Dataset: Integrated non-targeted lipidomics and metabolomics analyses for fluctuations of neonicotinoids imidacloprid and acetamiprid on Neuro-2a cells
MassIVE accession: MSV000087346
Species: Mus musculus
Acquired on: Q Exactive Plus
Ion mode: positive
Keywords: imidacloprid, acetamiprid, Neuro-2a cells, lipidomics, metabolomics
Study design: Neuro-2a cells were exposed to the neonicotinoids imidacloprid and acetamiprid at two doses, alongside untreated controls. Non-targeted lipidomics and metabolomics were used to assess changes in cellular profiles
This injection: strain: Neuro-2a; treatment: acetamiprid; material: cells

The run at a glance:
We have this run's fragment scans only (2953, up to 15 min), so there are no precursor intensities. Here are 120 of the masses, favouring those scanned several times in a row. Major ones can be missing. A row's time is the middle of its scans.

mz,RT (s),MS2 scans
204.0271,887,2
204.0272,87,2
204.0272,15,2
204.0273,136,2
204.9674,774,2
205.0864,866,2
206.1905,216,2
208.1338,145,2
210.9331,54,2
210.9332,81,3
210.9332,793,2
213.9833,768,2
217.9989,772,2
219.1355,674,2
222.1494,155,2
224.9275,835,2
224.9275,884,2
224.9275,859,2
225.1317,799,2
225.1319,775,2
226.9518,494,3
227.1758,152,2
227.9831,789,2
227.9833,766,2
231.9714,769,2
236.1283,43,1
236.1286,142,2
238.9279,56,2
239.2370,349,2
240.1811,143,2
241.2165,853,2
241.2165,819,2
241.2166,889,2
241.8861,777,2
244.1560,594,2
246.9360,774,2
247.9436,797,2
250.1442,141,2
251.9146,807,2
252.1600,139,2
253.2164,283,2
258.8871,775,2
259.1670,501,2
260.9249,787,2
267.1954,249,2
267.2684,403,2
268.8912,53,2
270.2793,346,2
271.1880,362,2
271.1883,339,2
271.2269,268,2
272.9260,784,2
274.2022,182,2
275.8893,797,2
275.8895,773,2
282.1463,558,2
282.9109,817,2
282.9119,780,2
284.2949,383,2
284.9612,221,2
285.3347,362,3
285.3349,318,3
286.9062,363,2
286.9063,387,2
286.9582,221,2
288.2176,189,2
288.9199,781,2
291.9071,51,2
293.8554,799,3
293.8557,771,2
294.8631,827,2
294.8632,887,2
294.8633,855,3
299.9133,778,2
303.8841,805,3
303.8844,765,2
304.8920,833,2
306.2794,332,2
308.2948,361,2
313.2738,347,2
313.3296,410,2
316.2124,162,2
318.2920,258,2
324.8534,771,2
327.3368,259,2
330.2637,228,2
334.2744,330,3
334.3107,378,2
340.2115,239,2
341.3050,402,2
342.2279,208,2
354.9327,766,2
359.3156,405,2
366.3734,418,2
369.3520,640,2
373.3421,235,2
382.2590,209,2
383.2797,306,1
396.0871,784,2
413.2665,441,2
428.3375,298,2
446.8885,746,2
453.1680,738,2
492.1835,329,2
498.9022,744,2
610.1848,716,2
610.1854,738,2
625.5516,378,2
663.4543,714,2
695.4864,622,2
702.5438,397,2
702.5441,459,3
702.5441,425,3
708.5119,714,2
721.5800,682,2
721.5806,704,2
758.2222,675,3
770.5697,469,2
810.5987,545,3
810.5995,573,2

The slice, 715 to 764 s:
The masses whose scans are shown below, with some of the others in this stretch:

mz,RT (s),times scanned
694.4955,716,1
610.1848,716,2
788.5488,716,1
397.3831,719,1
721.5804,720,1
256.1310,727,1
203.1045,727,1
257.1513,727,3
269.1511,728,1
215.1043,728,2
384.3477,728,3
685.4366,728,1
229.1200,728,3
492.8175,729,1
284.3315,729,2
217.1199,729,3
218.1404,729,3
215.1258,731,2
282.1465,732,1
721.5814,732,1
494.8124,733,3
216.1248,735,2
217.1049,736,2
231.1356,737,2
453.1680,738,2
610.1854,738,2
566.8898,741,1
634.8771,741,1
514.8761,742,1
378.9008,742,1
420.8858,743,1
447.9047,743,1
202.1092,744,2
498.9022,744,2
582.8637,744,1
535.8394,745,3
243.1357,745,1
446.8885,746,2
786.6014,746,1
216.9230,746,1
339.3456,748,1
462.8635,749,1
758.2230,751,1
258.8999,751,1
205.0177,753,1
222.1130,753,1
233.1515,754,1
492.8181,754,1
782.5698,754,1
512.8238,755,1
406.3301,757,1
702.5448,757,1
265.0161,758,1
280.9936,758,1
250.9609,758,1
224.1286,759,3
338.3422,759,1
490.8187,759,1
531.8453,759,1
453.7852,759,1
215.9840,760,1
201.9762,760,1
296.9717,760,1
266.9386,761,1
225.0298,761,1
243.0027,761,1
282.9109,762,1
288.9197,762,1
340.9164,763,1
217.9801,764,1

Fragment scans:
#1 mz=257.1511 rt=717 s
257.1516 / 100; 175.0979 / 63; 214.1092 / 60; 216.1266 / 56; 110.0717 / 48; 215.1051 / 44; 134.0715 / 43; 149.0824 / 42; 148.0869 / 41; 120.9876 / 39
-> Tentative composition C13H17N6+. Another ion of the same compound would help confirm this. (p = 0.83).
Peak assignments:
  m/z 110.0717 C5H8N3+
  m/z 134.0715 C7H8N3+
  m/z 148.0869 C8H10N3+
  m/z 149.0824 C7H9N4+
  m/z 175.0979 C9H11N4+ (C4H6N2 lost)
  m/z 214.1092 C11H12N5+ (C2H5N lost)
  m/z 215.1051 C10H11N6+ (C3H6 lost)
  m/z 257.1516 C13H17N6+ precursor

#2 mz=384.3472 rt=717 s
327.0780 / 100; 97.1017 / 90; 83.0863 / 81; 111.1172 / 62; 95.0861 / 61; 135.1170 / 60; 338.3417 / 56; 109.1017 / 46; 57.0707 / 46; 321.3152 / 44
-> Ion C23H46NO3+, likely [M+H]+ of C23H45NO3; structure open. (p = 0.94).
Peak assignments:
  m/z 57.0707 C4H9+
  m/z 83.0863 C6H11+
  m/z 95.0861 C7H11+
  m/z 97.1017 C7H13+
  m/z 109.1017 C8H13+
  m/z 111.1172 C8H15+
  m/z 135.1170 C10H15+
  m/z 321.3152 C22H41O+ (CH5NO2 lost)
  m/z 338.3417 C22H44NO+ (CH2O2 lost)

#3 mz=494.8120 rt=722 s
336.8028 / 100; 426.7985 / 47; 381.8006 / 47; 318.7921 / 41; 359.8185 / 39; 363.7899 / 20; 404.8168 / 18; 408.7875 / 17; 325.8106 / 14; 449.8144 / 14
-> Reads as inorganic or metal-containing ion. (p = 0.80)

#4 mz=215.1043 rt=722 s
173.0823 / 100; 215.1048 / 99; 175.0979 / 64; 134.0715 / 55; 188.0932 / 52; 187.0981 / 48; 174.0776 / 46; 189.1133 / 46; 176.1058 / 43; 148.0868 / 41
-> Tentative composition C10H11N6+. The call may need more than this one scan. (p = 0.84).
Peak assignments:
  m/z 134.0715 C7H8N3+ (C3H3N3 lost)
  m/z 148.0868 C8H10N3+ (C2HN3 lost)
  m/z 173.0823 C9H9N4+ (CH2N2 lost)
  m/z 174.0776 C8H8N5+ (C2H3N lost)
  m/z 175.0979 C9H11N4+ (CN2 lost)
  m/z 188.0932 C9H10N5+ (HCN lost)
  m/z 215.1048 C10H11N6+ precursor

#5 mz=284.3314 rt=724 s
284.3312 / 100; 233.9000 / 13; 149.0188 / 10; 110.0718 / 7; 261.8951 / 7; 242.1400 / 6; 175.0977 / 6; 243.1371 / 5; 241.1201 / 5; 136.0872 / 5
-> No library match. Formula: undetermined.

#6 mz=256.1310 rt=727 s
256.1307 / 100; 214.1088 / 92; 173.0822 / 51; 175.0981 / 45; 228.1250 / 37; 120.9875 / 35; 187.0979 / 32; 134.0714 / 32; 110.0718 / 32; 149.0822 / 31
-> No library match. Formula: undetermined. Fragments with one fitting formula: 134.0714 C7H8N3+.

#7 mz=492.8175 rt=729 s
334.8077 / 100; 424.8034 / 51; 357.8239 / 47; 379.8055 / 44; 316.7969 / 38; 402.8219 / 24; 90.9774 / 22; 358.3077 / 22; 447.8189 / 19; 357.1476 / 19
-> Reads as inorganic or metal-containing ion. (p = 0.80)

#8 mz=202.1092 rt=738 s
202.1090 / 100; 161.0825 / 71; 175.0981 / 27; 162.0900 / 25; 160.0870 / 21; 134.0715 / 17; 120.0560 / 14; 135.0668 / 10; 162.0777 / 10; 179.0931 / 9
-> The ion is C10H12N5+. A better scan would help confirm this. (p = 0.93).
Peak assignments:
  m/z 120.0560 C6H6N3+ (C4H6N2 lost)
  m/z 134.0715 C7H8N3+ (C3H4N2 lost)
  m/z 135.0668 C6H7N4+ (C4H5N lost)
  m/z 160.0870 C9H10N3+ (CH2N2 lost)
  m/z 161.0825 C8H9N4+ (C2H3N lost)
  m/z 162.0777 C7H8N5+ (C3H4 lost)
  m/z 162.0900 C8H10N4+•
  m/z 175.0981 C9H11N4+ (HCN lost)
  m/z 202.1090 C10H12N5+ precursor

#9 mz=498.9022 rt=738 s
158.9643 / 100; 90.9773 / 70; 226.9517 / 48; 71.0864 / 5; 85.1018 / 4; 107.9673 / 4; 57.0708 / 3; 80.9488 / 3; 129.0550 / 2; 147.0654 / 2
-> Reads as salt cluster ion. (p = 0.96)

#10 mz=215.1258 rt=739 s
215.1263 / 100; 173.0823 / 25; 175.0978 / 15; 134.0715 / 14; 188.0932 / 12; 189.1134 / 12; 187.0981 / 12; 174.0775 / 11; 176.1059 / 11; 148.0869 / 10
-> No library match. Formula: undetermined. Fragments with one fitting formula: 148.0869 C8H10N3+, 134.0715 C7H8N3+.

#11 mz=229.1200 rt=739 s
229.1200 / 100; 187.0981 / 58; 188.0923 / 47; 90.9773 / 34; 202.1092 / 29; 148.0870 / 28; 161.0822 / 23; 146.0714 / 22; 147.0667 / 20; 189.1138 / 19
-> Tentative composition C11H13N6+. The call may need more than this one scan. (p = 0.74).
Peak assignments:
  m/z 146.0714 C8H8N3+ (C3H5N3 lost)
  m/z 147.0667 C7H7N4+ (C4H6N2 lost)
  m/z 148.0870 C8H10N3+ (C3H3N3 lost)
  m/z 161.0822 C8H9N4+ (C3H4N2 lost)
  m/z 187.0981 C10H11N4+ (CH2N2 lost)
  m/z 189.1138 C10H13N4+ (CN2 lost)
  m/z 202.1092 C10H12N5+ (HCN lost)
  m/z 229.1200 C11H13N6+ precursor

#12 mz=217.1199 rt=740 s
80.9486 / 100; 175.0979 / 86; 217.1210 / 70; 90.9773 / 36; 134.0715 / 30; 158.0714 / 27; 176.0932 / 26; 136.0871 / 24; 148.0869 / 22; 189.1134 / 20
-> Ion C10H13N6+, likely [M+H]+ of C10H12N6; structure open. A better scan would help confirm this. (p = 0.79).
Peak assignments:
  m/z 134.0715 C7H8N3+ (C3H5N3 lost)
  m/z 136.0871 C7H10N3+ (C3H3N3 lost)
  m/z 148.0869 C8H10N3+ (C2H3N3 lost)
  m/z 158.0714 C9H8N3+ (CH5N3 lost)
  m/z 175.0979 C9H11N4+ (CH2N2 lost)
  m/z 176.0932 C8H10N5+ (C2H3N lost)
  m/z 217.1210 C10H13N6+ precursor

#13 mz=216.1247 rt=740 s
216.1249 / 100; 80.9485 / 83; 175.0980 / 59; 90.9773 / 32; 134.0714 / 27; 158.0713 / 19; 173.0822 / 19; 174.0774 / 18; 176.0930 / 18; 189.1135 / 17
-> Tentative composition C11H14N5+. A better scan would help confirm this. (p = 0.70).
Peak assignments:
  m/z 134.0714 C7H8N3+ (C4H6N2 lost)
  m/z 158.0713 C9H8N3+ (C2H6N2 lost)
  m/z 173.0822 C9H9N4+ (C2H5N lost)
  m/z 174.0774 C8H8N5+ (C3H6 lost)
  m/z 175.0980 C9H11N4+ (C2H3N lost)
  m/z 176.0930 C8H10N5+ (C3H4 lost)
  m/z 189.1135 C10H13N4+ (HCN lost)
  m/z 216.1249 C11H14N5+ precursor

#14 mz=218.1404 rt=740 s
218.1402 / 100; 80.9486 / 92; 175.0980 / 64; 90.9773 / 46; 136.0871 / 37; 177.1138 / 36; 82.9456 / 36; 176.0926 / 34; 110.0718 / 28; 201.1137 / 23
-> Tentative composition C11H16N5+. (p = 0.56).
Peak assignments:
  m/z 110.0718 C5H8N3+
  m/z 136.0871 C7H10N3+ (C4H6N2 lost)
  m/z 175.0980 C9H11N4+ (C2H5N lost)
  m/z 201.1137 C11H13N4+ (NH3 lost)
  m/z 218.1402 C11H16N5+ precursor

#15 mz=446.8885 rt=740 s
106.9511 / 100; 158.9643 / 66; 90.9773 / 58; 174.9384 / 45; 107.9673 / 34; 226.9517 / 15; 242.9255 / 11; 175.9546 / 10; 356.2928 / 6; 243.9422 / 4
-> Reads as inorganic or metal-containing ion. (p = 0.80)

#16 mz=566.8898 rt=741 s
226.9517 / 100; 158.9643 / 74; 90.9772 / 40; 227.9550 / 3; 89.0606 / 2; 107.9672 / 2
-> Reads as salt cluster ion. (p = 0.80)

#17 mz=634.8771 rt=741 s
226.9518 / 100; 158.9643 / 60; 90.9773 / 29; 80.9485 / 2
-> Reads as salt cluster ion. (p = 0.80)

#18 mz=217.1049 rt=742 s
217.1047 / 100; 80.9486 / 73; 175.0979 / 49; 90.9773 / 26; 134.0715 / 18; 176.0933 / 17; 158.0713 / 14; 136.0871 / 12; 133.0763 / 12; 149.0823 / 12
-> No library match. Formula: undetermined. Fragments with one fitting formula: 136.0871 C7H10N3+, 134.0715 C7H8N3+, 133.0763 C8H9N2+.

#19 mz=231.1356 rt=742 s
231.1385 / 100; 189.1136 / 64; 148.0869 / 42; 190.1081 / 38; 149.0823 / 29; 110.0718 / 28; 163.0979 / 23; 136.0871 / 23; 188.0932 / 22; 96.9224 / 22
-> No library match. Formula: undetermined. Fragments with one fitting formula: 148.0869 C8H10N3+, 136.0871 C7H10N3+.

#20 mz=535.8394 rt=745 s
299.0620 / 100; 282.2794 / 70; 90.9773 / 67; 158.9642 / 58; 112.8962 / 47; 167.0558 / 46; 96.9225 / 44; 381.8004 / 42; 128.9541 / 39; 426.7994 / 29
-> Reads as inorganic or metal-containing ion. (p = 0.80)

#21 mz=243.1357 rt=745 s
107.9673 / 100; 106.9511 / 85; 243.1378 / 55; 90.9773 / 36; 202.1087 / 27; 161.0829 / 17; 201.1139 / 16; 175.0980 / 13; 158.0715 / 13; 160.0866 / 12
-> Tentative composition C12H15N6+. Another ion of the same compound would help confirm this.

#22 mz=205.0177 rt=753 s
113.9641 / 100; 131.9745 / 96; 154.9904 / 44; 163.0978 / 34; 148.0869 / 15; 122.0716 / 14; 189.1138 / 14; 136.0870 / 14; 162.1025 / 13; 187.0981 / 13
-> Likely iron adduct ion: FeC7H9N4+. A better scan would help confirm this. (p = 0.75)

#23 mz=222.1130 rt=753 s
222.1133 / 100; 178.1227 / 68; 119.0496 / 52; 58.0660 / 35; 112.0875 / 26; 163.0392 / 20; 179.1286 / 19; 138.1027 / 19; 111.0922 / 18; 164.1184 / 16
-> Ion C12H16NO3+, likely [M+H]+ of C12H15NO3; structure open.

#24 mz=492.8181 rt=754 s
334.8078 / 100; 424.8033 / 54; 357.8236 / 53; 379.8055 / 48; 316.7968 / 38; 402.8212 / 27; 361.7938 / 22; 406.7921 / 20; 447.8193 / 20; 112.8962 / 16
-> Reads as inorganic or metal-containing ion. (p = 0.80)

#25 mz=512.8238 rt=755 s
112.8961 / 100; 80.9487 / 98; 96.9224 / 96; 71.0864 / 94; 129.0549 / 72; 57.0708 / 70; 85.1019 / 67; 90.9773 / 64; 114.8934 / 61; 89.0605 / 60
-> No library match. Formula: undetermined. Fragments with one fitting formula: 89.0605 C4H9O2+, 85.1019 C6H13+, 71.0864 C5H11+, 57.0708 C4H9+. Commonly read as 89.0605 (polyethylene glycol unit), though other structures fit.

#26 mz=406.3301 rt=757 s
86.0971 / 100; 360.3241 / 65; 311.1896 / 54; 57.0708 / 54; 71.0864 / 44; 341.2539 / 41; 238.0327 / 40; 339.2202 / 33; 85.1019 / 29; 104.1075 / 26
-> Tentative composition C23H45NNaO3+. A better scan would help confirm this. (p = 0.88).
Structure candidates for C23H45NO3 [M+Na]+, most likely first:
  Serinolamide A, CCCCCCCCCCCCCC=CCCC(=O)N(C)C(CO)COC 21%
  11-(dodecanoylamino)undecanoic acid, CCCCCCCCCCCC(=O)NCCCCCCCCCCC(=O)O 3%
  something else 76%
Peak assignments:
  m/z 57.0708 C4H9+
  m/z 71.0864 C5H11+
  m/z 85.1019 C6H13+
  m/z 86.0971 C5H12N+
  m/z 104.1075 C5H14NO+
  m/z 360.3241 C22H43NNaO+ (CH2O2 lost)

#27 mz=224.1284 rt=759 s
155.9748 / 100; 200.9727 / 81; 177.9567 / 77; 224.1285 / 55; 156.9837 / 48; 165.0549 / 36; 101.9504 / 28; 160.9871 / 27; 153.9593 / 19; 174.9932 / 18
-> Tentative composition C12H18NO3+. A better scan would help confirm this. Some main peaks are unassigned, so the spectrum may be mixed.

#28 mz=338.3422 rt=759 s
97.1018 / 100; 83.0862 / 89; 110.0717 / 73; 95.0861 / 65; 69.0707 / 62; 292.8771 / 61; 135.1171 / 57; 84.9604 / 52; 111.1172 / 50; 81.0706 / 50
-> Tentatively the lipid FA 22:1 amide (C22H43NO, [M+H]+). (p = 0.53).
Peak assignments:
  m/z 69.0707 C5H9+
  m/z 81.0706 C6H9+
  m/z 83.0862 C6H11+
  m/z 95.0861 C7H11+
  m/z 97.1018 C7H13+
  m/z 111.1172 C8H15+
  m/z 135.1171 C10H15+

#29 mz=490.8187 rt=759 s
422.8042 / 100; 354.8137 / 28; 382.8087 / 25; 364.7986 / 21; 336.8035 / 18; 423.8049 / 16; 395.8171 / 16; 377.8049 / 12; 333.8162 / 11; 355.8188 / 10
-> Reads as inorganic or metal-containing ion. (p = 0.80)

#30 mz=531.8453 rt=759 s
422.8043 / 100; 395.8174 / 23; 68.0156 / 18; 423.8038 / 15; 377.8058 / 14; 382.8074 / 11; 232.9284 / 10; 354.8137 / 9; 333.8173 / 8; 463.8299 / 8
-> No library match. Formula: undetermined.

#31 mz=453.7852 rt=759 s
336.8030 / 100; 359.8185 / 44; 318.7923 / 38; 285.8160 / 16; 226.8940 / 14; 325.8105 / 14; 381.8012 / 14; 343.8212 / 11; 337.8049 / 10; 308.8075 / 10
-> Reads as inorganic or metal-containing ion. (p = 0.80)

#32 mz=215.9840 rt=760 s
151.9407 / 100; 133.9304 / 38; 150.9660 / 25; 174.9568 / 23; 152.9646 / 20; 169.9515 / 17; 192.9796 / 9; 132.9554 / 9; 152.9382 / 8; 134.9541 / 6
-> Reads as inorganic or metal-containing ion. (p = 0.80)

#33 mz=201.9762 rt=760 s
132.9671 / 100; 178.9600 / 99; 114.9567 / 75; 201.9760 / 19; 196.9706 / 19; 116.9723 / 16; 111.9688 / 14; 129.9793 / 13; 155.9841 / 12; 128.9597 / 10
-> Reads as inorganic or metal-containing ion. (p = 0.80)

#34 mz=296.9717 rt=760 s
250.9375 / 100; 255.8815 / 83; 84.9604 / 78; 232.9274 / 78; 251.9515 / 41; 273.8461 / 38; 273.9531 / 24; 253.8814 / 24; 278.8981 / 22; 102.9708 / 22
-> Reads as inorganic or metal-containing ion. (p = 0.80)

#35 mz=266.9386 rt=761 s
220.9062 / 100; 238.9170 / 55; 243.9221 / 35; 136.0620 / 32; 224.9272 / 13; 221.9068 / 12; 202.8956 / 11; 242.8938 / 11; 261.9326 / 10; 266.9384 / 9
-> Reads as inorganic or metal-containing ion. (p = 0.80)

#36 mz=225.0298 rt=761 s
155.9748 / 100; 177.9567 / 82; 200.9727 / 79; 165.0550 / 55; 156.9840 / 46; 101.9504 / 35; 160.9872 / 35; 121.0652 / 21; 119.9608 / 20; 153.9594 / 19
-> Reads as inorganic or metal-containing ion. (p = 0.80)

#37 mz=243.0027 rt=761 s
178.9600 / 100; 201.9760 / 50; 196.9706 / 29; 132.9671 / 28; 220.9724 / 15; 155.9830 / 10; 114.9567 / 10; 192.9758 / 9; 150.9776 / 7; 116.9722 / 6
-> Reads as inorganic or metal-containing ion. (p = 0.80)

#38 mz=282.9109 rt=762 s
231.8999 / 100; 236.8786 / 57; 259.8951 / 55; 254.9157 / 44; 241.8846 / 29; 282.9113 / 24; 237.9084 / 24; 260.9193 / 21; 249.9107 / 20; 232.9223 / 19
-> Reads as inorganic or metal-containing ion. (p = 0.80)

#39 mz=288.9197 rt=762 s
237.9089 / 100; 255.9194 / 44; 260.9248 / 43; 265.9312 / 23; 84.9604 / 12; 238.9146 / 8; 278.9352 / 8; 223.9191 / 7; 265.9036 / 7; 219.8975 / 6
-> Reads as inorganic or metal-containing ion. (p = 0.80)

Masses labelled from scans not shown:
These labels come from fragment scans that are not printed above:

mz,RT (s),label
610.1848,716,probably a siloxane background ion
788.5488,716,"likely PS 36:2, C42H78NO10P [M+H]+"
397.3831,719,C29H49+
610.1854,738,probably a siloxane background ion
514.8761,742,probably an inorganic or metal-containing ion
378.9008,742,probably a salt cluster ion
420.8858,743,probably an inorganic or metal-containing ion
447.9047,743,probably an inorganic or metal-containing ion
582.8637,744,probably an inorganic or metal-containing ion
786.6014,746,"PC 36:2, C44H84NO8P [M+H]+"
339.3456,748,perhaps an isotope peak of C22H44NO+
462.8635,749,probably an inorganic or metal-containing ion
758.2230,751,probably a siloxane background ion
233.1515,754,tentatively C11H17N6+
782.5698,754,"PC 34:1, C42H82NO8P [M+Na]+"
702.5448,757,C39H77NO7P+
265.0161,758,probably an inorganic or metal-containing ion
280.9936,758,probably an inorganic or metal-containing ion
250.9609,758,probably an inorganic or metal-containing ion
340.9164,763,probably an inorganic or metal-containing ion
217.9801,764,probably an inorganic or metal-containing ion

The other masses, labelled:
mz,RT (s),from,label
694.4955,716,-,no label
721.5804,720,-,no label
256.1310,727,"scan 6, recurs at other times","no label (perhaps background, or a peak's tail)"
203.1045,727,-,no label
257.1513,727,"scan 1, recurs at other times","tentatively C13H17N6+ (perhaps background, or a peak's tail)"
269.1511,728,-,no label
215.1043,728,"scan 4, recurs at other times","tentatively C10H11N6+ (perhaps background, or a peak's tail)"
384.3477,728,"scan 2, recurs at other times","probably C23H45NO3 [M+H]+ (perhaps background, or a peak's tail)"
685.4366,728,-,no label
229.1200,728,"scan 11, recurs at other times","tentatively C11H13N6+ (perhaps background, or a peak's tail)"
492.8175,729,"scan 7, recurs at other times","probably an inorganic or metal-containing ion (perhaps background, or a peak's tail)"
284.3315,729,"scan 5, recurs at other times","no label (perhaps background, or a peak's tail)"
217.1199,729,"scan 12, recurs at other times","probably C10H12N6 [M+H]+ (perhaps background, or a peak's tail)"
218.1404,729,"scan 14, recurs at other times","tentatively C11H16N5+ (perhaps background, or a peak's tail)"
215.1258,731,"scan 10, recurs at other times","no label (perhaps background, or a peak's tail)"
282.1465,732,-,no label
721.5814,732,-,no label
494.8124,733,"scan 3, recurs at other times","probably an inorganic or metal-containing ion (perhaps background, or a peak's tail)"
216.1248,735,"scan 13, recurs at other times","tentatively C11H14N5+ (perhaps background, or a peak's tail)"
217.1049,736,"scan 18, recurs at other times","no label (perhaps background, or a peak's tail)"
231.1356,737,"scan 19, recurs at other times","no label (perhaps background, or a peak's tail)"
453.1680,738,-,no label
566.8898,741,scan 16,probably a salt cluster ion
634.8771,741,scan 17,probably a salt cluster ion
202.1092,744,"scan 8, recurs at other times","probably C10H12N5+ (perhaps background, or a peak's tail)"
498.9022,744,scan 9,probably a salt cluster ion
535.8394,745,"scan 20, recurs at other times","probably an inorganic or metal-containing ion (perhaps background, or a peak's tail)"
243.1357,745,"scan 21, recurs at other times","tentatively C12H15N6+ (perhaps background, or a peak's tail)"
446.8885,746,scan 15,probably an inorganic or metal-containing ion
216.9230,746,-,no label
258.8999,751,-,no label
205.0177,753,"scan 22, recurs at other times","probably an iron adduct ion (perhaps background, or a peak's tail)"
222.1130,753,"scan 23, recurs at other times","probably C12H15NO3 [M+H]+ (perhaps background, or a peak's tail)"
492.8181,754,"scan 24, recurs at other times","probably an inorganic or metal-containing ion (perhaps background, or a peak's tail)"
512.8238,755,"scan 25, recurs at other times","no label (perhaps background, or a peak's tail)"
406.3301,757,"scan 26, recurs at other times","tentatively C23H45NNaO3+ (perhaps background, or a peak's tail)"
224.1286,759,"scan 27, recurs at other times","tentatively C12H18NO3+ (the spectrum may be mixed) (perhaps background, or a peak's tail)"
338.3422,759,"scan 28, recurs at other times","tentatively FA 22:1 amide, C22H43NO [M+H]+, usually a lab contaminant (perhaps background, or a peak's tail)"
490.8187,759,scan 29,probably an inorganic or metal-containing ion
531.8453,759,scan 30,no label
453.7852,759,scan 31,probably an inorganic or metal-containing ion
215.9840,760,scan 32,probably an inorganic or metal-containing ion
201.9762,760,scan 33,probably an inorganic or metal-containing ion
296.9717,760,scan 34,probably an inorganic or metal-containing ion
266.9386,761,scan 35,probably an inorganic or metal-containing ion
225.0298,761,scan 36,probably an inorganic or metal-containing ion
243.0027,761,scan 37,probably an inorganic or metal-containing ion
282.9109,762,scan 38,probably an inorganic or metal-containing ion
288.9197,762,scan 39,probably an inorganic or metal-containing ion